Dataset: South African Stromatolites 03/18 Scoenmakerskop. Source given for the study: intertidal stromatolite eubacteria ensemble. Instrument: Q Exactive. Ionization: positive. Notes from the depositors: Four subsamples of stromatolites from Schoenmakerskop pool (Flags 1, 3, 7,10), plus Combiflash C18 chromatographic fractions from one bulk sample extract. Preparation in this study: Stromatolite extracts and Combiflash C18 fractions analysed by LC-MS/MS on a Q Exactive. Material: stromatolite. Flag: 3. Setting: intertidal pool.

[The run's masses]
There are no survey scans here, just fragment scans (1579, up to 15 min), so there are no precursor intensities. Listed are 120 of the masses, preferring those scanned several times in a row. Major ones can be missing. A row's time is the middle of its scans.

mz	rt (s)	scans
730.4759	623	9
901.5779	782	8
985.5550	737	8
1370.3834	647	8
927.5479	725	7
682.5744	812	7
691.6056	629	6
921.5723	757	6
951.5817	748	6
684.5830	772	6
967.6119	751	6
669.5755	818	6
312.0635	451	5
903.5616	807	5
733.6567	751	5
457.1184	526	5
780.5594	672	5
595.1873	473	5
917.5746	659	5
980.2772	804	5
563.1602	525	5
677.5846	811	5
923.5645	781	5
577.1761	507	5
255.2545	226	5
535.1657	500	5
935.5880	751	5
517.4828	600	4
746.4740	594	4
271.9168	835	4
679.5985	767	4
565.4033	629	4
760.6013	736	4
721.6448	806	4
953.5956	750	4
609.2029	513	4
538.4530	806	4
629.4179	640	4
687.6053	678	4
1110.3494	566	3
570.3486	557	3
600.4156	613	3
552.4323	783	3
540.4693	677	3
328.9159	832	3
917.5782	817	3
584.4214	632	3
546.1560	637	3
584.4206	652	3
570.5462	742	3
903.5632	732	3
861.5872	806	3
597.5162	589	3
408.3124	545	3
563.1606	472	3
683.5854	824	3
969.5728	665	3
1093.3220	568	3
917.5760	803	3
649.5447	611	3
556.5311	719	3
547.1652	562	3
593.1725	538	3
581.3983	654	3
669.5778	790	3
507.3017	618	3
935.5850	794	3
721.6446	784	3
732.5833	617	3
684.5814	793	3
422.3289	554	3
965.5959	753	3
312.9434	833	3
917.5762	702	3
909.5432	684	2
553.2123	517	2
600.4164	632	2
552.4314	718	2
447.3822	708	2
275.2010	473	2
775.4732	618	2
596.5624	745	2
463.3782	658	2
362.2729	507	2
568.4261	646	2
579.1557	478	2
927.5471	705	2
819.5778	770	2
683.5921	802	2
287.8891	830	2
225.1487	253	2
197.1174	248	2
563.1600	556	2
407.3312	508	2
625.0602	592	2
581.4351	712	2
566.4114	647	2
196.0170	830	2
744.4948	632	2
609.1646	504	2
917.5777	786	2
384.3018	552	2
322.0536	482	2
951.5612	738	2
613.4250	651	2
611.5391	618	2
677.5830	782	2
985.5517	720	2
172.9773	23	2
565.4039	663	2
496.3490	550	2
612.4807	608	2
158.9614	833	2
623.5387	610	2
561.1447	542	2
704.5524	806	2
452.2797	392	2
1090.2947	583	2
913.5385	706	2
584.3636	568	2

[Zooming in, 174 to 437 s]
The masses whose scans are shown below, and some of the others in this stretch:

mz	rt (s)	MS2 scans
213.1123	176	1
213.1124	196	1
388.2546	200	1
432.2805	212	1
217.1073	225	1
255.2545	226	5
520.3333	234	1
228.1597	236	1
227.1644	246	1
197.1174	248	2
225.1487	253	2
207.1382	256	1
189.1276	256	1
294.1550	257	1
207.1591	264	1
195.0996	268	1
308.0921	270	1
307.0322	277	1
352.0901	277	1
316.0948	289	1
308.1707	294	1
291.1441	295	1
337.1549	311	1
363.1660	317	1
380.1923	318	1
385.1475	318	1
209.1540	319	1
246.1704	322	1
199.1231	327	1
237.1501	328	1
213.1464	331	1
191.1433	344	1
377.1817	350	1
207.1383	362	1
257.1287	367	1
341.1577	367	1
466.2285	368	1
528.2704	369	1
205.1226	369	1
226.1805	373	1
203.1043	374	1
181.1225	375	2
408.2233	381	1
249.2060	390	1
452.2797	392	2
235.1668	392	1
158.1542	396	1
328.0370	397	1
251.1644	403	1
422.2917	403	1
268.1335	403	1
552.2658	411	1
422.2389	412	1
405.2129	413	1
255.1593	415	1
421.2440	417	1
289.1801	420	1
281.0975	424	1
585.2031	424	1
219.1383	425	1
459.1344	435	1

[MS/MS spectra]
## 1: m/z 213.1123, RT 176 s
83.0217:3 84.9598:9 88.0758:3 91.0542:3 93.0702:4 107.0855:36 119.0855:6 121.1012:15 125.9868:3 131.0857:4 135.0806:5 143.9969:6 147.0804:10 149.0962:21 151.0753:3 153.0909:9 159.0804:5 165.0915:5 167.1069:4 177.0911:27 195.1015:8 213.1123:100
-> The ion is C11H17O4+.
Annotated peaks: 91.0542: C7H7+; 93.0702: C7H9+; 107.0855: C8H11+; 119.0855: C9H11+ (loss of C2H6O4); 121.1012: C9H13+ (loss of C2H4O4); 131.0857: C10H11+; 135.0806: C9H11O+ (loss of C2H6O3); 147.0804: C10H11O+; 149.0962: C10H13O+ (loss of CH2O2 + H2O); 151.0753: C9H11O2+ (loss of C2H6O2); 153.0909: C9H13O2+ (loss of C2H4O2); 159.0804: C11H11O+ (loss of 3 H2O); 165.0915: C10H13O2+ (loss of CH4O2); 167.1069: C10H15O2+ (loss of CH2O2); 177.0911: C11H13O2+ (loss of 2 H2O); 195.1015: C11H15O3+ (loss of H2O); 213.1123: C11H17O4+ precursor

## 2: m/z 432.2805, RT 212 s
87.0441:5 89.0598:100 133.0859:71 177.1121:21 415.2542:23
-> [M+NH4]+ of C18H38O10: Nonaethylene glycol, OCCOCCOCCOCCOCCOCCOCCOCCOCCO, or an isomer much like it. Likely class: Organooxygen compounds.
Annotated peaks: 87.0441: C4H7O2+; 89.0598: C4H9O2+; 133.0859: C6H13O3+; 177.1121: C8H17O4+; 415.2542: C18H39O10+ (loss of NH3)
Structure candidates for C18H38O10 [M+NH4]+, most likely first: Nonaethylene glycol, OCCOCCOCCOCCOCCOCCOCCOCCOCCO 0.44; something else 0.56

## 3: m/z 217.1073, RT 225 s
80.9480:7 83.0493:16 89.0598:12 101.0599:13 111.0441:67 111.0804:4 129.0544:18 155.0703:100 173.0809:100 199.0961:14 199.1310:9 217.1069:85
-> [M+H]+ of C10H16O5; best candidate, uncertain: Lactone G (AA-DEG), O=C1CCCCC(=O)OCCOCCO1.
Annotated peaks: 83.0493: C5H7O+; 89.0598: C4H9O2+; 101.0599: C5H9O2+; 111.0441: C6H7O2+; 111.0804: C7H11O+; 129.0544: C6H9O3+ (loss of C4H8O2); 155.0703: C8H11O3+ (loss of C2H6O2); 173.0809: C8H13O4+ (loss of C2H4O); 199.0961: C10H15O4+ (loss of H2O); 217.1069: C10H17O5+ precursor
Structure candidates for C10H16O5 [M+H]+, most likely first: Lactone G (AA-DEG), O=C1CCCCC(=O)OCCOCCO1 0.62; something else 0.38

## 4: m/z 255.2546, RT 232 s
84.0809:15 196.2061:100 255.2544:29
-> Ion formula probably C14H31N4+.
Annotated peaks: 84.0809: C5H10N+; 196.2061: C13H26N+ (loss of CH5N3); 255.2544: C14H31N4+ precursor

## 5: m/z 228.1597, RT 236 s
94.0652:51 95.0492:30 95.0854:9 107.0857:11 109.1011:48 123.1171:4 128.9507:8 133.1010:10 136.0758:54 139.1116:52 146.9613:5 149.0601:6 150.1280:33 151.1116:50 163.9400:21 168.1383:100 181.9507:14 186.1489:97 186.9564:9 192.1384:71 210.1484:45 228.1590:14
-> The ion is C12H22NO3+.
Annotated peaks: 94.0652: C6H8N+; 95.0492: C6H7O+; 95.0854: C7H11+; 107.0857: C8H11+; 109.1011: C8H13+; 123.1171: C9H15+; 133.1010: C10H13+; 139.1116: C9H15O+ (loss of C3H7NO2); 150.1280: C10H16N+ (loss of C2H6O3); 151.1116: C10H15O+ (loss of C2H7NO2); 168.1383: C10H18NO+ (loss of C2H4O2); 186.1489: C10H20NO2+ (loss of C2H2O); 192.1384: C12H18NO+ (loss of 2 H2O); 210.1484: C12H20NO2+ (loss of H2O); 228.1590: C12H22NO3+ precursor

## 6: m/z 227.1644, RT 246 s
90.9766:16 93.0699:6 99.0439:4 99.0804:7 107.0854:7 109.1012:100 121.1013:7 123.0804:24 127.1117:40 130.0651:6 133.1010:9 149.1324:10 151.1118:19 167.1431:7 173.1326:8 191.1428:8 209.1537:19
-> C13H23O3+; most likely C13H22O3 as [M+H]+. No structure assigned.
Annotated peaks: 93.0699: C7H9+; 99.0439: C5H7O2+; 99.0804: C6H11O+; 107.0854: C8H11+; 109.1012: C8H13+; 121.1013: C9H13+; 123.0804: C8H11O+; 127.1117: C8H15O+; 133.1010: C10H13+; 149.1324: C11H17+ (loss of C2H6O3); 151.1118: C10H15O+ (loss of C3H8O2); 167.1431: C11H19O+ (loss of C2H4O2); 173.1326: C13H17+ (loss of 3 H2O); 191.1428: C13H19O+ (loss of 2 H2O); 209.1537: C13H21O2+ (loss of H2O)
Structure candidates for C13H22O3 [M+H]+, most likely first: 6,6-dimethyl-2,5,10-undecanetrione, CC(=O)CCCC(C)(C)C(=O)CCC(C)=O 0.10; something else 0.90

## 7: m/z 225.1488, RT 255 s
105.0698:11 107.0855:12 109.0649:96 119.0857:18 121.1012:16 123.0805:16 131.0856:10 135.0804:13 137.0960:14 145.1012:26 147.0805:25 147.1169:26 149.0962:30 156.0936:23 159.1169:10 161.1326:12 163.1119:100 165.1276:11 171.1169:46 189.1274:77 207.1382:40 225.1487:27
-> The ion is C13H21O3+.
Annotated peaks: 105.0698: C8H9+; 107.0855: C8H11+; 109.0649: C7H9O+; 119.0857: C9H11+; 121.1012: C9H13+; 123.0805: C8H11O+; 131.0856: C10H11+; 135.0804: C9H11O+ (loss of C4H10O2); 137.0960: C9H13O+ (loss of C4H8O2); 145.1012: C11H13+; 147.0805: C10H11O+; 147.1169: C11H15+ (loss of C2H6O3); 149.0962: C10H13O+ (loss of C3H8O2); 156.0936: C12H12+•; 159.1169: C12H15+; 161.1326: C12H17+ (loss of CH2O2 + H2O); 163.1119: C11H15O+ (loss of C2H6O2); 165.1276: C11H17O+ (loss of C2H4O2); 171.1169: C13H15+ (loss of 3 H2O); 189.1274: C13H17O+ (loss of 2 H2O); 207.1382: C13H19O2+ (loss of H2O); 225.1487: C13H21O3+ precursor

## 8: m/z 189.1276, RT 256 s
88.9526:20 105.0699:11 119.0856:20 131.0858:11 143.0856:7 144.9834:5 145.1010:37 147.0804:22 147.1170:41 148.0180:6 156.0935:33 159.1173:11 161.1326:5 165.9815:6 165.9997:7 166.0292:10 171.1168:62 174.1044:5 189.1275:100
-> The ion is C13H17O+.
Annotated peaks: 105.0699: C8H9+ (loss of C5H8O); 119.0856: C9H11+ (loss of C4H6O); 131.0858: C10H11+ (loss of C3H6O); 143.0856: C11H11+ (loss of C2H6O); 145.1010: C11H13+ (loss of C2H4O); 147.0804: C10H11O+ (loss of C3H6); 147.1170: C11H15+ (loss of C2H2O); 156.0935: C12H12+•; 159.1173: C12H15+ (loss of CH2O); 161.1326: C12H17+ (loss of CO); 171.1168: C13H15+ (loss of H2O); 189.1275: C13H17O+ precursor

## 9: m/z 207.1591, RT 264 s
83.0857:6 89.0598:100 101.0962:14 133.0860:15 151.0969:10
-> [M+H]+ of C10H22O4: Triethylene glycol monobutyl ether, CCCCOCCOCCOCCO, or an isomer much like it. Likely class: Organooxygen compounds.
Annotated peaks: 83.0857: C6H11+; 89.0598: C4H9O2+; 101.0962: C6H13O+; 133.0860: C6H13O3+ (loss of C4H10O); 151.0969: C6H15O4+ (loss of C4H8)
Structure candidates for C10H22O4 [M+H]+, most likely first: Triethylene glycol monobutyl ether, CCCCOCCOCCOCCO 0.49; something else 0.51

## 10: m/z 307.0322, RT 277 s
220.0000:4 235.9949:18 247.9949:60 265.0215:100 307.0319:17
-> Ion formula probably C12H11N4O2S2+.
Annotated peaks: 220.0000: C9H6N3S2+ (loss of C3H5NO2); 235.9949: C9H6N3OS2+ (loss of C3H5NO); 247.9949: C10H6N3OS2+ (loss of C2H5NO); 265.0215: C10H9N4OS2+ (loss of C2H2O); 307.0319: C12H11N4O2S2+ precursor

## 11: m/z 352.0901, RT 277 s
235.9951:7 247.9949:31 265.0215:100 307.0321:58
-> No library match. Ranked ion formulas (unconfirmed): C11H19N3O8P+ 0.25. Precursor loses C2H7N to 307.0321.

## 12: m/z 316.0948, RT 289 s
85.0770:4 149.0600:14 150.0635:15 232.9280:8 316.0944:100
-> The ion is C18H15NNaO3+. Another ion of the same compound would help confirm this.

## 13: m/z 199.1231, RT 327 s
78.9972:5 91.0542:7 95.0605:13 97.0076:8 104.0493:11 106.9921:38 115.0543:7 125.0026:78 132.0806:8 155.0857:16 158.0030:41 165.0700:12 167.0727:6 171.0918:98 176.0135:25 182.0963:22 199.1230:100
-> The ion is C13H15N2+.

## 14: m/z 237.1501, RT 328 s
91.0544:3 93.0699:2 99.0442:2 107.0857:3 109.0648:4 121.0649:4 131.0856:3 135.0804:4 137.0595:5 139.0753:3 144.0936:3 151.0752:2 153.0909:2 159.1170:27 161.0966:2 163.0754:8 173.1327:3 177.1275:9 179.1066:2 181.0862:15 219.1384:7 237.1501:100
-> C14H21O3+; most likely C14H20O3 as [M+H]+. No structure assigned.
Annotated peaks: 91.0544: C7H7+; 93.0699: C7H9+; 99.0442: C5H7O2+; 107.0857: C8H11+; 109.0648: C7H9O+; 121.0649: C8H9O+; 131.0856: C10H11+; 135.0804: C9H11O+; 137.0595: C8H9O2+; 139.0753: C8H11O2+ (loss of C6H10O); 144.0936: C11H12+•; 151.0752: C9H11O2+ (loss of C5H10O); 153.0909: C9H13O2+ (loss of C5H8O); 159.1170: C12H15+ (loss of C2H6O3); 161.0966: C11H13O+ (loss of C3H8O2); 163.0754: C10H11O2+ (loss of C4H10O); 173.1327: C13H17+ (loss of CH2O2 + H2O); 177.1275: C12H17O+ (loss of C2H4O2); 179.1066: C11H15O2+ (loss of C3H6O); 181.0862: C10H13O3+ (loss of C4H8); 219.1384: C14H19O2+ (loss of H2O); 237.1501: C14H21O3+ precursor

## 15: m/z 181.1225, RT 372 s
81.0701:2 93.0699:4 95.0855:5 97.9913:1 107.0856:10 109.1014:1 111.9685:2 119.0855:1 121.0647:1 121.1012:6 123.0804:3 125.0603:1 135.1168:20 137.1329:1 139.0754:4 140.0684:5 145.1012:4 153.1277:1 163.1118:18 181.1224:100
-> Neutral formula C11H16O2 ([M+H]+); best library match Dihydroactinidiolide, SMILES CC12CCCC(C)(C)C1=CC(=O)O2. Compound class: Organoheterocyclic compounds / Benzofurans.
Annotated peaks: 81.0701: C6H9+; 93.0699: C7H9+ (loss of C4H8O2); 95.0855: C7H11+ (loss of C4H6O2); 107.0856: C8H11+ (loss of C3H6O2); 109.1014: C8H13+ (loss of C3H4O2); 119.0855: C9H11+ (loss of C2H6O2); 121.0647: C8H9O+ (loss of C3H8O); 121.1012: C9H13+ (loss of C2H4O2); 123.0804: C8H11O+ (loss of C3H6O); 125.0603: C7H9O2+ (loss of C4H8); 135.1168: C10H15+ (loss of CH2O2); 137.1329: C10H17+ (loss of CO2); 139.0754: C8H11O2+ (loss of C3H6); 145.1012: C11H13+ (loss of 2 H2O); 153.1277: C10H17O+ (loss of CO); 163.1118: C11H15O+ (loss of H2O); 181.1224: C11H17O2+ precursor

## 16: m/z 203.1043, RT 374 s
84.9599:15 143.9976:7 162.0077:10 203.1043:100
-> Comes out with scan 15, and the two masses fit one molecule, C11H16O2, as [M+H]+ there and [M+Na]+ here. The ion is then C11H16NaO2+.

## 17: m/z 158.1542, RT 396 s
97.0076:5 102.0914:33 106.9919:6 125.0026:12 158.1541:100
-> C9H20NO+; most likely C9H19NO as [M+H]+. No structure assigned.
Annotated peaks: 102.0914: C5H12NO+ (loss of C4H8); 158.1541: C9H20NO+ precursor

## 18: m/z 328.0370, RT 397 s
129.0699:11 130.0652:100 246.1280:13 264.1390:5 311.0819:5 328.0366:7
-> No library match. Ranked ion formulas (unconfirmed): C17H11ClNO4+ 0.15. Fragments with one fitting formula: 130.0652 C9H8N+.

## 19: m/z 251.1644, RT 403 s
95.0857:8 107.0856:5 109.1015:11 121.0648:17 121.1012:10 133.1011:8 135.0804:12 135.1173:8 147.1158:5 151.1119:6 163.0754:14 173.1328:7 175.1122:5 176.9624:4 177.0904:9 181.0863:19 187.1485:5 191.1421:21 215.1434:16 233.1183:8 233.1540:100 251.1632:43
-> C15H23O3+; most likely C15H22O3 as [M+H]+. No structure assigned.
Annotated peaks: 95.0857: C7H11+; 107.0856: C8H11+; 109.1015: C8H13+; 121.0648: C8H9O+; 121.1012: C9H13+; 133.1011: C10H13+; 135.0804: C9H11O+; 135.1173: C10H15+; 151.1119: C10H15O+; 163.0754: C10H11O2+ (loss of C5H12O); 173.1328: C13H17+ (loss of C2H6O3); 175.1122: C12H15O+ (loss of C3H8O2); 177.0904: C11H13O2+ (loss of C4H10O); 181.0863: C10H13O3+ (loss of C5H10); 187.1485: C14H19+ (loss of CH2O2 + H2O); 215.1434: C15H19O+ (loss of 2 H2O); 233.1540: C15H21O2+ (loss of H2O); 251.1632: C15H23O3+ precursor

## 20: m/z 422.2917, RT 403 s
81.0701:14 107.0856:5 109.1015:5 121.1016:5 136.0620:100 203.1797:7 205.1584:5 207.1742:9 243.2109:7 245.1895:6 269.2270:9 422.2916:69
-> Ion formula probably C24H40NO5+. This scan alone may not settle the call. Some main peaks are unassigned, so the spectrum may be mixed.

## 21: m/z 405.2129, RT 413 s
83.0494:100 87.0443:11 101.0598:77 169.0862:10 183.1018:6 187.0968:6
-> C19H33O9+; most likely C19H32O9 as [M+H]+. No structure assigned.
Annotated peaks: 83.0494: C5H7O+; 87.0443: C4H7O2+; 101.0598: C5H9O2+; 169.0862: C9H13O3+; 183.1018: C10H15O3+; 187.0968: C9H15O4+

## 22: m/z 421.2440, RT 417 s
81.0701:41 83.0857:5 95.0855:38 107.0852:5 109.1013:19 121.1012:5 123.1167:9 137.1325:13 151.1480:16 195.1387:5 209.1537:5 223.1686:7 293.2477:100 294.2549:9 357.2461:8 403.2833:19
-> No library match. Ranked ion formulas (unconfirmed): C20H37O9+ 0.67. The first would be C20H36O9 as [M+H]+. If C20H37O9+: assigned ions: 223.1686 C14H23O2+, 209.1537 C13H21O2+, 195.1387 C12H19O2+, 151.1480 C11H19+, 137.1325 C10H17+, 123.1167 C9H15+, 121.1012 C9H13+, 109.1013 C8H13+, 107.0852 C8H11+, 95.0855 C7H11+, 83.0857 C6H11+, 81.0701 C6H9+.

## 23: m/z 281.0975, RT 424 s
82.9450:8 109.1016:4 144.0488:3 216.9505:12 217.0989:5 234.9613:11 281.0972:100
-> Reads as inorganic or metal-containing ion.

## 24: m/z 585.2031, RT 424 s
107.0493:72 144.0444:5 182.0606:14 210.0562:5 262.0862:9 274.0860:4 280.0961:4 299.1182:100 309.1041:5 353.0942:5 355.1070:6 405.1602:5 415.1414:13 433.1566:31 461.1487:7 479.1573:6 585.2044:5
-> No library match. Ranked ion formulas (unconfirmed): C36H29N2O6+ 0.09.

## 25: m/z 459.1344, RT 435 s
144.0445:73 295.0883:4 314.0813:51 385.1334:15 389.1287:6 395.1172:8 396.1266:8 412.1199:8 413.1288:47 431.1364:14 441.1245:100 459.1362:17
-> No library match. Ranked ion formulas (unconfirmed): C29H19N2O4+ 0.80; C21H23N4O6S+ 0.17. The first would be C29H18N2O4 as [M+H]+. If C29H19N2O4+: assigned ions: 441.1245 C29H17N2O3+, 413.1288 C28H17N2O2+, 395.1172 C28H15N2O+, 389.1287 C26H17N2O2+, 385.1334 C27H17N2O+, 314.0813 C20H12NO3+, 295.0883 C20H11N2O+, 144.0445 C9H6NO+. Precursor loses H2O to 441.1245, CH2O2 to 413.1288, C2H2O3 to 385.1334.

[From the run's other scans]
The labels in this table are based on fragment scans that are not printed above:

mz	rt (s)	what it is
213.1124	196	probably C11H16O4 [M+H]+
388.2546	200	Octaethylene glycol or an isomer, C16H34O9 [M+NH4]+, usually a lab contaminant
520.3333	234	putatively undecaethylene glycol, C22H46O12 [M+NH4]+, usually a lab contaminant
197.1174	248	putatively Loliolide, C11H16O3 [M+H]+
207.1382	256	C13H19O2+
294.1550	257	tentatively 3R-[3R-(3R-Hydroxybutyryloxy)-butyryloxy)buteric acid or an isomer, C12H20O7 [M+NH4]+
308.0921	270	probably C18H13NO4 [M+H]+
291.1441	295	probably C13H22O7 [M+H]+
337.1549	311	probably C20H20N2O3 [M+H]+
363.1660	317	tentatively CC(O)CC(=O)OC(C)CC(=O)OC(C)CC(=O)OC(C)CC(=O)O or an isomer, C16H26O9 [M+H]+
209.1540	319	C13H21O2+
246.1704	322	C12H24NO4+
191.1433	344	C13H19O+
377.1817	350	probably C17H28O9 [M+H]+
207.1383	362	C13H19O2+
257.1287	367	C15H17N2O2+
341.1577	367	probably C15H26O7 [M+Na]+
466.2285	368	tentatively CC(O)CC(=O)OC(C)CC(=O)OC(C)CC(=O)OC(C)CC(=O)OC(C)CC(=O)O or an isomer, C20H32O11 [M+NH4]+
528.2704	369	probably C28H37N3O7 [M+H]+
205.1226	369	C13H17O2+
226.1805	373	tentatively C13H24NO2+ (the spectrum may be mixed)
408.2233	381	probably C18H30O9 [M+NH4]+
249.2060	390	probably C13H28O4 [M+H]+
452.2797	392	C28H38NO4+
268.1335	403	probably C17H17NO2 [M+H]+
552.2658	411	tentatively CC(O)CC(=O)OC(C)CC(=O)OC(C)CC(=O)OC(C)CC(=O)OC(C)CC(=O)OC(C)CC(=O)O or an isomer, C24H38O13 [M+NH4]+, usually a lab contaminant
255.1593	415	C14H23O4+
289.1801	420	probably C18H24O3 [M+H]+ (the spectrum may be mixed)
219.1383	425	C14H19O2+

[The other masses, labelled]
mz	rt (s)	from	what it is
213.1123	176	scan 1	C11H17O4+
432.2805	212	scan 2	Nonaethylene glycol or an isomer, C18H38O10 [M+NH4]+, usually a lab contaminant
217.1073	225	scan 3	tentatively Lactone G (AA-DEG), C10H16O5 [M+H]+, usually a lab contaminant
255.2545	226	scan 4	tentatively C14H31N4+
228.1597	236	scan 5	C12H22NO3+
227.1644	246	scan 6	probably C13H22O3 [M+H]+
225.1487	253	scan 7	C13H21O3+
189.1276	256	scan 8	C13H17O+
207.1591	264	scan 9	Triethylene glycol monobutyl ether or an isomer, C10H22O4 [M+H]+, usually a lab contaminant
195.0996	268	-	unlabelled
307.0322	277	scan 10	tentatively C12H11N4O2S2+
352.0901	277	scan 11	unlabelled
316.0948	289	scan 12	probably C18H15NNaO3+
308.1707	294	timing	probably [M+NH4]+ of the molecule that gives 291.1441 (C13H22O7)
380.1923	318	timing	probably [M+NH4]+ of the molecule that gives 363.1660 (C16H26O9)
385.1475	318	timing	probably [M+Na]+ of the molecule that gives 363.1660 (C16H26O9)
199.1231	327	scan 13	probably C13H15N2+
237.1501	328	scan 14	probably C14H20O3 [M+H]+
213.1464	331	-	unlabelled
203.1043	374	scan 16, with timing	probably [M+Na]+ of the molecule that gives 181.1225 (putatively Dihydroactinidiolide)
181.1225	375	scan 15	putatively Dihydroactinidiolide, C11H16O2 [M+H]+
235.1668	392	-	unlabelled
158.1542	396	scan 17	probably C9H19NO [M+H]+
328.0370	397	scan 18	unlabelled
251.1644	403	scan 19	probably C15H22O3 [M+H]+
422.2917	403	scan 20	tentatively C24H40NO5+ (the spectrum may be mixed)
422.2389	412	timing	probably [M+NH4]+ of the molecule that gives 405.2129 (C19H32O9)
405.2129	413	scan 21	probably C19H32O9 [M+H]+
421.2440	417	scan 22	unlabelled
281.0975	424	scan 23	probably an inorganic or metal-containing ion
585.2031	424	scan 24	unlabelled
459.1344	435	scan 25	unlabelled

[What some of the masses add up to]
- At 295 s, 2 masses probably come from one molecule, C13H22O7: 291.1441 [M+H]+ and 308.1707 [M+NH4]+.
- At 317 s, 3 masses probably come from one molecule, tentatively CC(O)CC(=O)OC(C)CC(=O)OC(C)CC(=O)OC(C)CC(=O)O or an isomer (C16H26O9): 363.1660 [M+H]+, 385.1475 [M+Na]+ and 380.1923 [M+NH4]+.
- At 375 s, 2 masses probably come from one molecule, putatively Dihydroactinidiolide (C11H16O2): 181.1225 [M+H]+ and 203.1043 [M+Na]+.
- At 413 s, 2 masses probably come from one molecule, C19H32O9: 405.2129 [M+H]+ and 422.2389 [M+NH4]+.